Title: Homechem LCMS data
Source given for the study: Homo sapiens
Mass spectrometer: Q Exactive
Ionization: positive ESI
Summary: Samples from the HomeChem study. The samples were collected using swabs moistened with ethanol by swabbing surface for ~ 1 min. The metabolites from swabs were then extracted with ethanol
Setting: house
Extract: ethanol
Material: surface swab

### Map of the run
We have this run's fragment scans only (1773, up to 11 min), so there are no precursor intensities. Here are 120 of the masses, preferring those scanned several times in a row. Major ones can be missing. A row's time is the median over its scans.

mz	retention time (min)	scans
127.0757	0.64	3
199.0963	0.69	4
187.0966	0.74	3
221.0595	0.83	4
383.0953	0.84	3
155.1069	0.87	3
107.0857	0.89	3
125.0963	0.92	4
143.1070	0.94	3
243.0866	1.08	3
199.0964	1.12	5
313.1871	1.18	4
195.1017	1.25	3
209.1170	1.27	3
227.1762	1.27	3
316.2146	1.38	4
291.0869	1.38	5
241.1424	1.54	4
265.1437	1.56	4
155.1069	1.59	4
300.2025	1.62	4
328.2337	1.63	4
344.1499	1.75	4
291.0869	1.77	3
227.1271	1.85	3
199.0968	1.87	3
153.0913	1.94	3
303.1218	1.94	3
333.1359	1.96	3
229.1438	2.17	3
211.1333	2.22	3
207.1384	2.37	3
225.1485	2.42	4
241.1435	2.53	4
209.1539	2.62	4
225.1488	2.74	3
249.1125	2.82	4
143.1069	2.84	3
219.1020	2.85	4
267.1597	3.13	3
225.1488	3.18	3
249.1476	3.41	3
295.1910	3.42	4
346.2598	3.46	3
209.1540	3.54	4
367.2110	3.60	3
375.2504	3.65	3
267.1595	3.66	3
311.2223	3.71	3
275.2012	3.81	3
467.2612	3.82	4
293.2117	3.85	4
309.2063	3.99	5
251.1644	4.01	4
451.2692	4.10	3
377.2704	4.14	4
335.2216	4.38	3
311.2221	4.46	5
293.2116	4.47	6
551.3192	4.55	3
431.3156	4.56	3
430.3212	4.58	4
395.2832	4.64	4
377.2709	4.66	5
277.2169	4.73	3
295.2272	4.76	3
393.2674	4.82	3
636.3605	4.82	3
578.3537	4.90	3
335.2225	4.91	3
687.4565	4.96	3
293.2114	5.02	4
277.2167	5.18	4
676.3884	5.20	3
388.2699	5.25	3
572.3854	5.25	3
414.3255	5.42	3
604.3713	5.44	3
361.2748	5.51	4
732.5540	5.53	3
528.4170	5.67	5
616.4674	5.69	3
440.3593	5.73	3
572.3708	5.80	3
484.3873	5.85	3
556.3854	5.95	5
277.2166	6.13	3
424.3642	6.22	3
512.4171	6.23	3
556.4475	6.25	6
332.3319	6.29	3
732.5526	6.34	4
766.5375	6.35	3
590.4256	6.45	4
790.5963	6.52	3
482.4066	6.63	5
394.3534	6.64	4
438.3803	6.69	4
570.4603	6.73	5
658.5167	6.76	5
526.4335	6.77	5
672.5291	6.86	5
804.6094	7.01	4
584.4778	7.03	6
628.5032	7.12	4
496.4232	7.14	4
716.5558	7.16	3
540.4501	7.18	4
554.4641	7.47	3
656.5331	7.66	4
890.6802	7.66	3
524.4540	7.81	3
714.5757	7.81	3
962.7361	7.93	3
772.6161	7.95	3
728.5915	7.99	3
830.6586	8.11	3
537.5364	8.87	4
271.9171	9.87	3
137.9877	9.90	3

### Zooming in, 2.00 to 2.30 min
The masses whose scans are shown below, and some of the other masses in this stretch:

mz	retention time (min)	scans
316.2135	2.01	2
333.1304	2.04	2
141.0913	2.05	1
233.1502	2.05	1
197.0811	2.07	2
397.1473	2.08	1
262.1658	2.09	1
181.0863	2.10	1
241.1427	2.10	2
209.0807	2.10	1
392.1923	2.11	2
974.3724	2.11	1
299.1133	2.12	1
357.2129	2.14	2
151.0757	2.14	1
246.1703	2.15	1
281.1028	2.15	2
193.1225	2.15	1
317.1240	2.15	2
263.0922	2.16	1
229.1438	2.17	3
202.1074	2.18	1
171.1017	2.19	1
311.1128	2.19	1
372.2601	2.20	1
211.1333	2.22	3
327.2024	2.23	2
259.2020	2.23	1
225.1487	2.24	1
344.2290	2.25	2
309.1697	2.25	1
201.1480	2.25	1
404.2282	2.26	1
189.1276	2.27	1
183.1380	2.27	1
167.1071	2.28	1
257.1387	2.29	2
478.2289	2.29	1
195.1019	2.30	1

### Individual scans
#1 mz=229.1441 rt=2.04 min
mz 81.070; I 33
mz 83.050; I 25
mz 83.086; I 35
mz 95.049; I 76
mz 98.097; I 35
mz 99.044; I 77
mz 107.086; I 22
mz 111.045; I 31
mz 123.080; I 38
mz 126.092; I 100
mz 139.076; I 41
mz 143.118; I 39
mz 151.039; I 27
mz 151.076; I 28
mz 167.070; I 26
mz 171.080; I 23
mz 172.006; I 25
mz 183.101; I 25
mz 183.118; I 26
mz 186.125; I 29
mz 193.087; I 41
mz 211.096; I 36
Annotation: C12H21O4+; most likely C12H20O4 as [M+H]+. No structure assigned. (p = 0.90).
Fragment ions: 183.101 C10H15O3+ | 167.070 C9H11O3+ | 151.076 C9H11O2+ | 139.076 C8H11O2+ | 123.080 C8H11O+ | 111.045 C6H7O2+ | 107.086 C8H11+ | 99.044 C5H7O2+ | 95.049 C6H7O+ | 83.086 C6H11+ | 83.050 C5H7O+ | 81.070 C6H9+

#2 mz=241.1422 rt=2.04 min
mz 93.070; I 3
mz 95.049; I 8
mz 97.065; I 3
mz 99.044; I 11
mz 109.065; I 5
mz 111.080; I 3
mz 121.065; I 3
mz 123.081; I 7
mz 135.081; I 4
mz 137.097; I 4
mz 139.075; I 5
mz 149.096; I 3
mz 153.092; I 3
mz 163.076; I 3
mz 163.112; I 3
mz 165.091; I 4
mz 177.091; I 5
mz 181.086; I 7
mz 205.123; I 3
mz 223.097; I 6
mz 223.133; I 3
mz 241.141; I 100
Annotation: By mass alone: 163.112 C11H15O+, 153.092 C9H13O2+, 149.096 C10H13O+, 137.097 C9H13O+, 135.081 C9H11O+, 123.081 C8H11O+, 121.065 C8H9O+, 111.080 C7H11O+, 109.065 C7H9O+, 99.044 C5H7O2+, 97.065 C6H9O+, 95.049 C6H7O+, 93.070 C7H9+.

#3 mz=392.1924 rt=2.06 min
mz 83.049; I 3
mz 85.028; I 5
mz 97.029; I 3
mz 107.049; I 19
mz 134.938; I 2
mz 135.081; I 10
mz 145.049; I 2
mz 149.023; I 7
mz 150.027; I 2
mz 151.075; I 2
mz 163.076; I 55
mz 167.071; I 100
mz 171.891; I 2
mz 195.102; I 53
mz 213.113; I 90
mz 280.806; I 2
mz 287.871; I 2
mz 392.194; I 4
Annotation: [M+NH4]+ of C17H26O9; a weak lead is Dihydrosyringin, COc1cc(CCCO)cc(OC)c1OC1OC(CO)C(O)C(O)C1O or something close to it. (p = 0.61). Likely class: Organooxygen compounds.
Fragment ions: 392.194 precursor | 213.113 C11H17O4+ | 195.102 C11H15O3+ | 167.071 C9H11O3+ | 163.076 C10H11O2+ | 149.023 C8H5O3+ | 135.081 C9H11O+ | 107.049 C7H7O+ | 85.028 C4H5O2+

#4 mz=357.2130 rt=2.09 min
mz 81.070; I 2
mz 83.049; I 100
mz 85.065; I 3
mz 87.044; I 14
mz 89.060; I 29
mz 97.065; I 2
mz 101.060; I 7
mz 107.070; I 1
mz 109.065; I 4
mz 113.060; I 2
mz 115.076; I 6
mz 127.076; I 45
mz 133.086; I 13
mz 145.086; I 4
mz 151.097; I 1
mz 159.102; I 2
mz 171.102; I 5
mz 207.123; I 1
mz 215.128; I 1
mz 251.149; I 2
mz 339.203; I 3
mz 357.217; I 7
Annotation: C15H33O9+; most likely C15H32O9 as [M+H]+. No structure assigned. (p = 0.99). Likely class: Organooxygen compounds.
Fragment ions: 171.102 C9H15O3+ | 133.086 C6H13O3+ | 127.076 C7H11O2+ | 115.076 C6H11O2+ | 109.065 C7H9O+ | 101.060 C5H9O2+ | 89.060 C4H9O2+ | 87.044 C4H7O2+ | 83.049 C5H7O+

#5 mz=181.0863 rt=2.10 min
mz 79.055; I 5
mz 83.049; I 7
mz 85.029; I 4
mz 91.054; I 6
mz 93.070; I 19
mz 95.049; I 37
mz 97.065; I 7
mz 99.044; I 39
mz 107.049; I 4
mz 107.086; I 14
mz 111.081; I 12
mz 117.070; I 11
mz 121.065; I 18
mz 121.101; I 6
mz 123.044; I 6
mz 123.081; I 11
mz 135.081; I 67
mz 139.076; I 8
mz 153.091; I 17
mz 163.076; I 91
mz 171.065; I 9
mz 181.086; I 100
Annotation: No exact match. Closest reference: 3,4-dihydroxyphenylglycol, OCC(O)c1ccc(O)c(O)c1 ([M+H-H2O]+ 153.0546), shifted by +28.0313 (+C2H4). That gives C10H13O3+. The link is tentative.
Fragment ions: 181.086 precursor | 163.076 C10H11O2+ | 153.091 C9H13O2+ | 139.076 C8H11O2+ | 135.081 C9H11O+ | 123.081 C8H11O+ | 123.044 C7H7O2+ | 121.065 C8H9O+ | 111.081 C7H11O+ | 107.086 C8H11+ | 107.049 C7H7O+ | 97.065 C6H9O+ | 95.049 C6H7O+ | 93.070 C7H9+ | 83.049 C5H7O+ | 79.055 C6H7+

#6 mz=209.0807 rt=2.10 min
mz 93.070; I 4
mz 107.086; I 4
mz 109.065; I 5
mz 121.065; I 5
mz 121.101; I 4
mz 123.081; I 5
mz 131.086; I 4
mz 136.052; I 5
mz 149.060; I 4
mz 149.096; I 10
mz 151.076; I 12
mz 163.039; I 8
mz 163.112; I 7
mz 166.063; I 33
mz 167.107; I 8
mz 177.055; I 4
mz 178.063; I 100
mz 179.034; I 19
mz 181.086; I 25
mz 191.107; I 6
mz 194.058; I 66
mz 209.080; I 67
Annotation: The ion is C11H13O4+. (p = 0.99).
Fragment ions: 209.080 precursor | 194.058 C10H10O4+• | 181.086 C10H13O3+ | 179.034 C9H7O4+ | 178.063 C10H10O3+• | 166.063 C9H10O3+• | 163.039 C9H7O3+ | 151.076 C9H11O2+ | 149.060 C9H9O2+ | 123.081 C8H11O+ | 121.101 C9H13+ | 121.065 C8H9O+ | 109.065 C7H9O+ | 107.086 C8H11+

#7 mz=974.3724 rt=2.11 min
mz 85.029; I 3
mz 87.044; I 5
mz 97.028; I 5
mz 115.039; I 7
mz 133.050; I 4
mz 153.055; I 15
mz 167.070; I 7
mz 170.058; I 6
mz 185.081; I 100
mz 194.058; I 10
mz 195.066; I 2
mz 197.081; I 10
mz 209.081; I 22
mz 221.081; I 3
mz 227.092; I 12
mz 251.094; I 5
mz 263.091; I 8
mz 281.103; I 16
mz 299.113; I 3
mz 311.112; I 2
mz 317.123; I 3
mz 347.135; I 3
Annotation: Tentative composition C40H64NO26+. (p = 0.67).
Fragment ions: 281.103 C14H17O6+ | 263.091 C14H15O5+ | 227.092 C11H15O5+ | 209.081 C11H13O4+ | 197.081 C10H13O4+ | 185.081 C9H13O4+ | 167.070 C9H11O3+ | 153.055 C8H9O3+ | 133.050 C5H9O4+ | 115.039 C5H7O3+ | 97.028 C5H5O2+ | 87.044 C4H7O2+

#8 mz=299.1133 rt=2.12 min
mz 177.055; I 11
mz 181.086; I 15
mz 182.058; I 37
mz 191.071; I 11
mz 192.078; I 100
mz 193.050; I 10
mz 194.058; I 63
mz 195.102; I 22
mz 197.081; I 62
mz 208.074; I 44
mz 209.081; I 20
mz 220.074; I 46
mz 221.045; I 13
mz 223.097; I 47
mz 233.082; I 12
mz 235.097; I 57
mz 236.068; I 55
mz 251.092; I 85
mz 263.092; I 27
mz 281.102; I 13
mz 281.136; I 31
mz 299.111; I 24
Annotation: The ion is C14H19O7+. (p = 0.99).
Fragment ions: 299.111 precursor | 281.102 C14H17O6+ | 263.092 C14H15O5+ | 251.092 C13H15O5+ | 236.068 C12H12O5+• | 235.097 C13H15O4+ | 223.097 C12H15O4+ | 221.045 C11H9O5+ | 220.074 C12H12O4+• | 209.081 C11H13O4+ | 208.074 C11H12O4+• | 197.081 C10H13O4+ | 195.102 C11H15O3+ | 194.058 C10H10O4+• | 193.050 C10H9O4+ | 192.078 C11H12O3+• | 191.071 C11H11O3+ | 182.058 C9H10O4+• | 181.086 C10H13O3+ | 177.055 C10H9O3+

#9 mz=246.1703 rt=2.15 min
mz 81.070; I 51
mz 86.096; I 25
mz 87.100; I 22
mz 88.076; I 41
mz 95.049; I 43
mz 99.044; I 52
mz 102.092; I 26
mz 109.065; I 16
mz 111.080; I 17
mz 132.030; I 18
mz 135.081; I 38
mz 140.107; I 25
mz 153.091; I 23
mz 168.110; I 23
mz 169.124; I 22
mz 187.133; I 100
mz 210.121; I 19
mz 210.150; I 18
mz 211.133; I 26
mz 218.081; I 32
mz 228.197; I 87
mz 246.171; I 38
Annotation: The ion is C12H24NO4+. (p = 0.96).
Fragment ions: 246.171 precursor | 211.133 C12H19O3+ | 210.150 C12H20NO2+ | 187.133 C10H19O3+ | 153.091 C9H13O2+ | 135.081 C9H11O+ | 111.080 C7H11O+ | 109.065 C7H9O+ | 99.044 C5H7O2+ | 95.049 C6H7O+ | 81.070 C6H9+

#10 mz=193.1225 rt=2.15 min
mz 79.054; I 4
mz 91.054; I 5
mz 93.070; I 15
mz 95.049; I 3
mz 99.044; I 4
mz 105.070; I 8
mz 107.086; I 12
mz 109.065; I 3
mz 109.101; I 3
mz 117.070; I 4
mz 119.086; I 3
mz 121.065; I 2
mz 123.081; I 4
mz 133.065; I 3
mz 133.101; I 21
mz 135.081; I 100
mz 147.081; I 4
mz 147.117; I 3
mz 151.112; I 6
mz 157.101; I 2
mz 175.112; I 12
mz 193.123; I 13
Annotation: The ion is C12H17O2+. (p = 1.00).
Fragment ions: 193.123 precursor | 175.112 C12H15O+ | 151.112 C10H15O+ | 147.081 C10H11O+ | 135.081 C9H11O+ | 133.101 C10H13+ | 123.081 C8H11O+ | 107.086 C8H11+ | 105.070 C8H9+ | 99.044 C5H7O2+ | 93.070 C7H9+ | 91.054 C7H7+

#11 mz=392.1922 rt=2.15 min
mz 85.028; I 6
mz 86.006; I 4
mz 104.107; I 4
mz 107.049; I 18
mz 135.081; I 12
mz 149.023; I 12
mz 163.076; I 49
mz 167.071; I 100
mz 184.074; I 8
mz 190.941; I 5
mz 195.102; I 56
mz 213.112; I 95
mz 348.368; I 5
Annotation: [M+NH4]+ of C17H26O9; a weak lead is Dihydrosyringin, COc1cc(CCCO)cc(OC)c1OC1OC(CO)C(O)C(O)C1O or something close to it. (p = 0.60). Likely class: Organooxygen compounds.
Fragment ions: 213.112 C11H17O4+ | 195.102 C11H15O3+ | 167.071 C9H11O3+ | 163.076 C10H11O2+ | 149.023 C8H5O3+ | 135.081 C9H11O+ | 107.049 C7H7O+ | 85.028 C4H5O2+

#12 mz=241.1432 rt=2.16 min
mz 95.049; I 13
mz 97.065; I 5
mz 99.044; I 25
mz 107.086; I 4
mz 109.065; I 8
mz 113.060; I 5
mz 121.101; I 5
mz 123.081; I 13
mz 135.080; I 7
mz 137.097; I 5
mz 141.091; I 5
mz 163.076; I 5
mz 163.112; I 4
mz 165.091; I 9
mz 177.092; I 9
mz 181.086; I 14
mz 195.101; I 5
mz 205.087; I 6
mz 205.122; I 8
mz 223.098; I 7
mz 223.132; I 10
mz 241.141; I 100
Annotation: Mass differences fit H2O to 223.132, 2 H2O to 205.122, C2H6O to 195.101. Candidate ion formulas, none certain: C13H21O4+, score 0.88. Assuming C13H21O4+: assigned ions: 223.132 C13H19O3+, 205.122 C13H17O2+, 195.101 C11H15O3+, 181.086 C10H13O3+, 177.092 C11H13O2+, 165.091 C10H13O2+, 163.112 C11H15O+, 163.076 C10H11O2+, 141.091 C8H13O2+, 137.097 C9H13O+, 135.080 C9H11O+, 123.081 C8H11O+, 121.101 C9H13+, 113.060 C6H9O2+, 109.065 C7H9O+, 107.086 C8H11+, 99.044 C5H7O2+, 97.065 C6H9O+, 95.049 C6H7O+. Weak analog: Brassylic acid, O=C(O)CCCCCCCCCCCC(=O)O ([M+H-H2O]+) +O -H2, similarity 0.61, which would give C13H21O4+.

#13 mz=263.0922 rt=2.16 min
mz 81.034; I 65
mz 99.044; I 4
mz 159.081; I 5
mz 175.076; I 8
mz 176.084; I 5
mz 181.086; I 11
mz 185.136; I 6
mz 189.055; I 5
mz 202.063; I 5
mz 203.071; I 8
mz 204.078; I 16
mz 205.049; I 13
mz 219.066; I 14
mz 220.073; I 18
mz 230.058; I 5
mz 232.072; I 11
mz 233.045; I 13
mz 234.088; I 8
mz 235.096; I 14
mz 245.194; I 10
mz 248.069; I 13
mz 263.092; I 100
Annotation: The ion is C14H15O5+. (p = 0.99).
Fragment ions: 263.092 precursor | 248.069 C13H12O5+• | 235.096 C13H15O4+ | 234.088 C13H14O4+• | 233.045 C12H9O5+ | 220.073 C12H12O4+• | 219.066 C12H11O4+ | 205.049 C11H9O4+ | 204.078 C12H12O3+• | 203.071 C12H11O3+ | 189.055 C11H9O3+ | 181.086 C10H13O3+ | 175.076 C11H11O2+ | 159.081 C11H11O+ | 99.044 C5H7O2+ | 81.034 C5H5O+

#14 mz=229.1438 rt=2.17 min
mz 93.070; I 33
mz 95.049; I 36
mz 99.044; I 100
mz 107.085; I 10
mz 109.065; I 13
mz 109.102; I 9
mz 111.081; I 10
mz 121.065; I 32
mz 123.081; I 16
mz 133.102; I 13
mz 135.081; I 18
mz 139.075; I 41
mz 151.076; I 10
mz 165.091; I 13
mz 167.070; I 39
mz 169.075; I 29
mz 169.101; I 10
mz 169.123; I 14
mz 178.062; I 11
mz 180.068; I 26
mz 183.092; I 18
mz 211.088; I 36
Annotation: C12H21O4+; most likely C12H20O4 as [M+H]+. No structure assigned. (p = 0.93).
Fragment ions: 169.123 C10H17O2+ | 167.070 C9H11O3+ | 165.091 C10H13O2+ | 151.076 C9H11O2+ | 139.075 C8H11O2+ | 135.081 C9H11O+ | 133.102 C10H13+ | 123.081 C8H11O+ | 121.065 C8H9O+ | 111.081 C7H11O+ | 109.102 C8H13+ | 109.065 C7H9O+ | 107.085 C8H11+ | 99.044 C5H7O2+ | 95.049 C6H7O+ | 93.070 C7H9+

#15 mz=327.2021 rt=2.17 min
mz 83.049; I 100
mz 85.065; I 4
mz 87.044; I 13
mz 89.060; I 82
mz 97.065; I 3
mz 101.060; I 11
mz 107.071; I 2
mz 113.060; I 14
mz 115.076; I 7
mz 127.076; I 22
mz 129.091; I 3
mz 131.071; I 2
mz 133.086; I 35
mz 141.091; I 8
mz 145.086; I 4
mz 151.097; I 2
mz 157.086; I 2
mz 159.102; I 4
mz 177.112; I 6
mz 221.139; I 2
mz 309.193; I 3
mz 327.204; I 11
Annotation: The ion is C14H31O8+. (p = 1.00).
Fragment ions: 327.204 precursor | 177.112 C8H17O4+ | 145.086 C7H13O3+ | 141.091 C8H13O2+ | 133.086 C6H13O3+ | 127.076 C7H11O2+ | 115.076 C6H11O2+ | 113.060 C6H9O2+ | 101.060 C5H9O2+ | 89.060 C4H9O2+ | 87.044 C4H7O2+ | 85.065 C5H9O+ | 83.049 C5H7O+

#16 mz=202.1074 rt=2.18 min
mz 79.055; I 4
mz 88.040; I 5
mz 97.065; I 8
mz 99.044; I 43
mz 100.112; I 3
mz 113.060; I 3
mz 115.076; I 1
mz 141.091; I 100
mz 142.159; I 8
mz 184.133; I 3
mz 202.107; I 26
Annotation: Tentative composition C9H16NO4+. (p = 0.83).
Fragment ions: 202.107 precursor | 141.091 C8H13O2+ | 99.044 C5H7O2+ | 97.065 C6H9O+ | 88.040 C3H6NO2+

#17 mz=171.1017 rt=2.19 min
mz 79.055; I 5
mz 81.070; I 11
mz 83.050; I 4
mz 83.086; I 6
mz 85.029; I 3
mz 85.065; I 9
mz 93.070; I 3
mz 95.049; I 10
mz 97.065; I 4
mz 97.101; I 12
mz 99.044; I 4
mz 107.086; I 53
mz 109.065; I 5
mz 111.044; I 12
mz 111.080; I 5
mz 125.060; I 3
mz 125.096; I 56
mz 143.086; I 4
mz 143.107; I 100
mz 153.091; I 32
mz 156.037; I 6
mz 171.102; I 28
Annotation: The ion is C9H15O3+. (p = 1.00).
Fragment ions: 171.102 precursor | 153.091 C9H13O2+ | 143.107 C8H15O2+ | 125.096 C8H13O+ | 111.080 C7H11O+ | 111.044 C6H7O2+ | 109.065 C7H9O+ | 107.086 C8H11+ | 97.101 C7H13+ | 95.049 C6H7O+ | 85.065 C5H9O+ | 83.086 C6H11+ | 83.050 C5H7O+ | 81.070 C6H9+ | 79.055 C6H7+

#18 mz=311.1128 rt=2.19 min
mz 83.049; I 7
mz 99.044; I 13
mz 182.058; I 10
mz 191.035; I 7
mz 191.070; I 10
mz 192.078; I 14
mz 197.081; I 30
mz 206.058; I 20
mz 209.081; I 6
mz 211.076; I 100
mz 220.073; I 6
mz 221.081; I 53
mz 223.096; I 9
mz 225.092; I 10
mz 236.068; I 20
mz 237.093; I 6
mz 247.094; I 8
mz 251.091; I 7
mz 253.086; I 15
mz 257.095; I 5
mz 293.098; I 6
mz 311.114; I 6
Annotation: Tentative composition C15H19O7+. (p = 0.78).
Fragment ions: 311.114 precursor | 251.091 C13H15O5+ | 236.068 C12H12O5+• | 223.096 C12H15O4+ | 221.081 C12H13O4+ | 211.076 C14H11O2+ | 209.081 C11H13O4+ | 206.058 C11H10O4+• | 197.081 C10H13O4+ | 192.078 C11H12O3+• | 191.070 C11H11O3+ | 191.035 C10H7O4+ | 99.044 C5H7O2+ | 83.049 C5H7O+

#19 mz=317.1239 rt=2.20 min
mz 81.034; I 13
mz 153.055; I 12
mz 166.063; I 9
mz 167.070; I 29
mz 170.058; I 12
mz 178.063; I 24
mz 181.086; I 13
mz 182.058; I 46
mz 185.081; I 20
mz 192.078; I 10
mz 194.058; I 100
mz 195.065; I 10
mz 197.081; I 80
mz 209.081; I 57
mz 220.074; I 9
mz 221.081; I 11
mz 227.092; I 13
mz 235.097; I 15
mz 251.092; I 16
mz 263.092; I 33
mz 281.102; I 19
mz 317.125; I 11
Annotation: C14H21O8+; most likely C14H20O8 as [M+H]+. No structure assigned. (p = 0.97).
Fragment ions: 317.125 precursor | 281.102 C14H17O6+ | 263.092 C14H15O5+ | 251.092 C13H15O5+ | 235.097 C13H15O4+ | 227.092 C11H15O5+ | 221.081 C12H13O4+ | 209.081 C11H13O4+ | 197.081 C10H13O4+ | 195.065 C10H11O4+ | 194.058 C10H10O4+• | 185.081 C9H13O4+ | 182.058 C9H10O4+• | 181.086 C10H13O3+ | 178.063 C10H10O3+• | 170.058 C8H10O4+• | 167.070 C9H11O3+ | 153.055 C8H9O3+ | 81.034 C5H5O+

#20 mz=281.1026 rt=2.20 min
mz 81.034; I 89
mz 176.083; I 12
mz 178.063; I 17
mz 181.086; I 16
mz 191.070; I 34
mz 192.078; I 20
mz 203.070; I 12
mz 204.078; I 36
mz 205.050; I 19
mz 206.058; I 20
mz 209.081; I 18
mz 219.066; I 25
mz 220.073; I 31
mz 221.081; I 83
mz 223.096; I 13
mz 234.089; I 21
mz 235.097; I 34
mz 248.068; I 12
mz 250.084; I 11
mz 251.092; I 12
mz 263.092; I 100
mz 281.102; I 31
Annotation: Comes out with scan 19, and the two masses fit one molecule, C14H20O8, as [M+H]+ there and [M+H-2H2O]+ here. So this ion is probably C14H17O6+.
Fragment ions: 281.102 precursor | 263.092 C14H15O5+ | 251.092 C13H15O5+ | 250.084 C13H14O5+• | 248.068 C13H12O5+• | 235.097 C13H15O4+ | 234.089 C13H14O4+• | 223.096 C12H15O4+ | 221.081 C12H13O4+ | 220.073 C12H12O4+• | 219.066 C12H11O4+ | 209.081 C11H13O4+ | 206.058 C11H10O4+• | 205.050 C11H9O4+ | 204.078 C12H12O3+• | 203.070 C12H11O3+ | 192.078 C11H12O3+• | 191.070 C11H11O3+ | 181.086 C10H13O3+ | 178.063 C10H10O3+• | 176.083 C11H12O2+• | 81.034 C5H5O+

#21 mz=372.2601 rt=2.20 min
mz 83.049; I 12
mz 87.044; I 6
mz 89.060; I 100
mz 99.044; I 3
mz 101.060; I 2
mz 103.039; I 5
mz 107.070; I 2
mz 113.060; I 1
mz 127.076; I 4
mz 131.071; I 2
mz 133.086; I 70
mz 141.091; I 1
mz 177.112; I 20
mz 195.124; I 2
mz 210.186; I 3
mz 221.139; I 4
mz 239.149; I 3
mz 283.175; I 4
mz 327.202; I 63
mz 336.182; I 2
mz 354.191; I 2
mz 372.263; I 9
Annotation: C16H38NO8+; most likely C16H34O8 as [M+NH4]+. No structure assigned. (p = 0.94). Likely class: Organooxygen compounds.
Possible structures for C16H34O8 [M+NH4]+ (probability): CCOCCOCCOCCOCCOCCOCCOCCO, p=0.20 | none of these, p=0.80
Fragment ions: 372.263 precursor | 327.202 C14H31O8+ | 283.175 C12H27O7+ | 177.112 C8H17O4+ | 133.086 C6H13O3+ | 127.076 C7H11O2+ | 103.039 C4H7O3+ | 89.060 C4H9O2+ | 87.044 C4H7O2+ | 83.049 C5H7O+

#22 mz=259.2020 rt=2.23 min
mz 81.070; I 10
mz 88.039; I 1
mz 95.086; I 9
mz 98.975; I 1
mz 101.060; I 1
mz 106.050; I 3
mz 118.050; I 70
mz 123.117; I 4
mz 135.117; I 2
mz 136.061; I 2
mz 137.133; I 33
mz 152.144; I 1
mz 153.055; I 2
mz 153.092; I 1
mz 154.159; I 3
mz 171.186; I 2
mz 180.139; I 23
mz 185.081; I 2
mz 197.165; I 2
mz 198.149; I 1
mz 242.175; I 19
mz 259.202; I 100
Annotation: Level 4: C13H26N2O3 | [M+H]+.
Fragment ions: 259.202 precursor | 242.175 C13H24NO3+ | 180.139 C11H18NO+ | 154.159 C10H20N+ | 137.133 C10H17+ | 123.117 C9H15+ | 118.050 C4H8NO3+ | 106.050 C3H8NO3+ | 95.086 C7H11+ | 81.070 C6H9+

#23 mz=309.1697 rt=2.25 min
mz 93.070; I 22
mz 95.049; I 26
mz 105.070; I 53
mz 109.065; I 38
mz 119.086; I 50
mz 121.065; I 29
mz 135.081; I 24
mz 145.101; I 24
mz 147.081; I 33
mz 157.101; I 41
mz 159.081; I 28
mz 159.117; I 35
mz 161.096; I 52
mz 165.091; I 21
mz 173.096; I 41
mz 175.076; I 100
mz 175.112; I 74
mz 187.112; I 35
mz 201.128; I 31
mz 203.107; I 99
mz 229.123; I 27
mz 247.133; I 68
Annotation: The ion is C17H25O5+. (p = 0.97).
Fragment ions: 247.133 C15H19O3+ | 229.123 C15H17O2+ | 203.107 C13H15O2+ | 201.128 C14H17O+ | 187.112 C13H15O+ | 175.112 C12H15O+ | 175.076 C11H11O2+ | 173.096 C12H13O+ | 165.091 C10H13O2+ | 161.096 C11H13O+ | 159.117 C12H15+ | 159.081 C11H11O+ | 157.101 C12H13+ | 147.081 C10H11O+ | 145.101 C11H13+ | 135.081 C9H11O+ | 121.065 C8H9O+ | 119.086 C9H11+ | 109.065 C7H9O+ | 105.070 C8H9+ | 95.049 C6H7O+ | 93.070 C7H9+

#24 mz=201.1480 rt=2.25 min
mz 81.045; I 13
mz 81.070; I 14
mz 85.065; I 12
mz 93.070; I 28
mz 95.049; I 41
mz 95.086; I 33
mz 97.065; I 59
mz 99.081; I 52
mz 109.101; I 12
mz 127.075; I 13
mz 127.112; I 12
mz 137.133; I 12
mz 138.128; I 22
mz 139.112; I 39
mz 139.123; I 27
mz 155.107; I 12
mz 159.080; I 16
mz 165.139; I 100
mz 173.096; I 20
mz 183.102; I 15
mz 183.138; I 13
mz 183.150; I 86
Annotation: C11H21O3+; most likely C11H20O3 as [M+H]+. No structure assigned. (p = 0.94).
Fragment ions: 183.138 C11H19O2+ | 155.107 C9H15O2+ | 139.112 C9H15O+ | 137.133 C10H17+ | 127.112 C8H15O+ | 127.075 C7H11O2+ | 109.101 C8H13+ | 99.081 C6H11O+ | 97.065 C6H9O+ | 95.086 C7H11+ | 95.049 C6H7O+ | 93.070 C7H9+ | 85.065 C5H9O+ | 81.070 C6H9+

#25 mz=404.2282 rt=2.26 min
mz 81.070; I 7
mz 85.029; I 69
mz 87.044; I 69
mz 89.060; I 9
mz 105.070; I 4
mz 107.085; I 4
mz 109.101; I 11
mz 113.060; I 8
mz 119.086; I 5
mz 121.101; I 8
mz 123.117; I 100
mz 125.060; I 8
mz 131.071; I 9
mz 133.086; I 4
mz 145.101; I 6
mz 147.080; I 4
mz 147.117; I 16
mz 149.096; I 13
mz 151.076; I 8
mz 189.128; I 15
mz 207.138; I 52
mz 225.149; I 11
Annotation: C19H34NO8+; most likely C19H30O8 as [M+NH4]+. No structure assigned. (p = 0.96). Likely class: Prenol lipids.
Possible structures for C19H30O8 [M+NH4]+ (probability): CC(=O)C=C(O)C1=C(C)CC(OC2OC(CO)C(O)C(O)C2O)CC1(C)C, p=0.23 | CC(=O)C=CC12OC1(C)CC(OC1OC(CO)C(O)C(O)C1O)CC2(C)C, p=0.08 | Sonchuionoside C, CC(=O)C=CC1=C(C)C(O)C(OC2OC(CO)C(O)C(O)C2O)CC1(C)C, p=0.06 | Citroside A, CC(=O)C=C=C1C(C)(C)CC(O)CC1(C)OC1OC(CO)C(O)C(O)C1O, p=0.04 | none of these, p=0.59
Fragment ions: 225.149 C13H21O3+ | 207.138 C13H19O2+ | 189.128 C13H17O+ | 151.076 C9H11O2+ | 149.096 C10H13O+ | 147.117 C11H15+ | 147.080 C10H11O+ | 145.101 C11H13+ | 133.086 C6H13O3+ | 131.071 C6H11O3+ | 125.060 C7H9O2+ | 123.117 C9H15+ | 121.101 C9H13+ | 119.086 C9H11+ | 113.060 C6H9O2+ | 109.101 C8H13+ | 107.085 C8H11+ | 89.060 C4H9O2+ | 87.044 C4H7O2+ | 85.029 C4H5O2+ | 81.070 C6H9+

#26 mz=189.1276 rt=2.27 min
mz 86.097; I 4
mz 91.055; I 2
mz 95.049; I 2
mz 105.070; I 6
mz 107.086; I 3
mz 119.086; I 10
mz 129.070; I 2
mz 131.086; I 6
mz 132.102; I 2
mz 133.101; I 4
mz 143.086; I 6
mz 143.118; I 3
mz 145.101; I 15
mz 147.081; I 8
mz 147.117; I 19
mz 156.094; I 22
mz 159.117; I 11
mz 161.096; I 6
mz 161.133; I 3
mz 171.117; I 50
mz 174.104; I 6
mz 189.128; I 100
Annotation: The ion is C13H17O+. (p = 1.00).
Fragment ions: 189.128 precursor | 174.104 C12H14O+• | 171.117 C13H15+ | 161.133 C12H17+ | 161.096 C11H13O+ | 159.117 C12H15+ | 156.094 C12H12+• | 147.117 C11H15+ | 147.081 C10H11O+ | 145.101 C11H13+ | 143.086 C11H11+ | 133.101 C10H13+ | 131.086 C10H11+ | 119.086 C9H11+ | 107.086 C8H11+ | 105.070 C8H9+ | 95.049 C6H7O+ | 91.055 C7H7+

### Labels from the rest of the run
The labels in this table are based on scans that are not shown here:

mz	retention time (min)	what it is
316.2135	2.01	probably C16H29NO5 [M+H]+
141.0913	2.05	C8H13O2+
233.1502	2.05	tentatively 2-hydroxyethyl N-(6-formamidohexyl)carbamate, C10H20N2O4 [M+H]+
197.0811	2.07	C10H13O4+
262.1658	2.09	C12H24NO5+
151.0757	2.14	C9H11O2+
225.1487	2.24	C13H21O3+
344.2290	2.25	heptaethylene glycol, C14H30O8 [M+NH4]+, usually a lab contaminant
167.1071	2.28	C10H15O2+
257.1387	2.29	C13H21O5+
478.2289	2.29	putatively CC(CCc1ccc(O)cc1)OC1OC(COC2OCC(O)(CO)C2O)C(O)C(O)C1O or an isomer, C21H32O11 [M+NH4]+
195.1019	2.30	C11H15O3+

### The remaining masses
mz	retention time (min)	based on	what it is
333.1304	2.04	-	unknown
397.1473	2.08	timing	probably [M+Na]+ of the molecule that gives 392.1923 (tentatively Dihydrosyringin or an isomer)
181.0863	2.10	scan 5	C10H13O3+
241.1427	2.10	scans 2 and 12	unknown
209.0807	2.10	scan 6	C11H13O4+
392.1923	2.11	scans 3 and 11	tentatively Dihydrosyringin or an isomer, C17H26O9 [M+NH4]+
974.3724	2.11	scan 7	tentatively C40H64NO26+
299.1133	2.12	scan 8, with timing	probably [M+H-H2O]+ of the molecule that gives 317.1240 (C14H20O8)
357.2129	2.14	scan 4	probably C15H32O9 [M+H]+
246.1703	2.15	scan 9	C12H24NO4+
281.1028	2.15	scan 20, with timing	probably [M+H-2H2O]+ of the molecule that gives 317.1240 (C14H20O8)
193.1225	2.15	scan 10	C12H17O2+
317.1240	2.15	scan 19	probably C14H20O8 [M+H]+
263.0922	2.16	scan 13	C14H15O5+
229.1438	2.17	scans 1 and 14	probably C12H20O4 [M+H]+
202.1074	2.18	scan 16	tentatively C9H16NO4+
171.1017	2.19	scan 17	C9H15O3+
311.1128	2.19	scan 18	tentatively C15H19O7+
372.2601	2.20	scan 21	probably C16H34O8 [M+NH4]+
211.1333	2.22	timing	probably [M+H-H2O]+ of the molecule that gives 229.1438 (C12H20O4)
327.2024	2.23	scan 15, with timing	probably [M+H]+ of the molecule that gives 344.2290 (heptaethylene glycol), usually a lab contaminant
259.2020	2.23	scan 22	probably C13H26N2O3 [M+H]+
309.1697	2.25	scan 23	C17H25O5+
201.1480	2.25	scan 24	probably C11H20O3 [M+H]+
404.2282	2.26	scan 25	probably C19H30O8 [M+NH4]+
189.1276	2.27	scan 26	C13H17O+
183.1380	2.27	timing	probably [M+H-H2O]+ of the molecule that gives 201.1480 (C11H20O3)

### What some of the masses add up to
- At 2.11 min, 2 masses probably come from one molecule, tentatively Dihydrosyringin or an isomer (C17H26O9): 392.1923 [M+NH4]+ and 397.1473 [M+Na]+.
- At 2.15 min, 3 masses probably come from one molecule, C14H20O8: 317.1240 [M+H]+, 299.1133 [M+H-H2O]+ and 281.1028 [M+H-2H2O]+.
- At 2.17 min, 2 masses probably come from one molecule, C12H20O4: 229.1438 [M+H]+ and 211.1333 [M+H-H2O]+.
- At 2.25 min, 2 masses probably come from one molecule, heptaethylene glycol (C14H30O8), usually a lab contaminant: 344.2290 [M+NH4]+ and 327.2024 [M+H]+.
- At 2.25 min, 2 masses probably come from one molecule, C11H20O3: 201.1480 [M+H]+ and 183.1380 [M+H-H2O]+.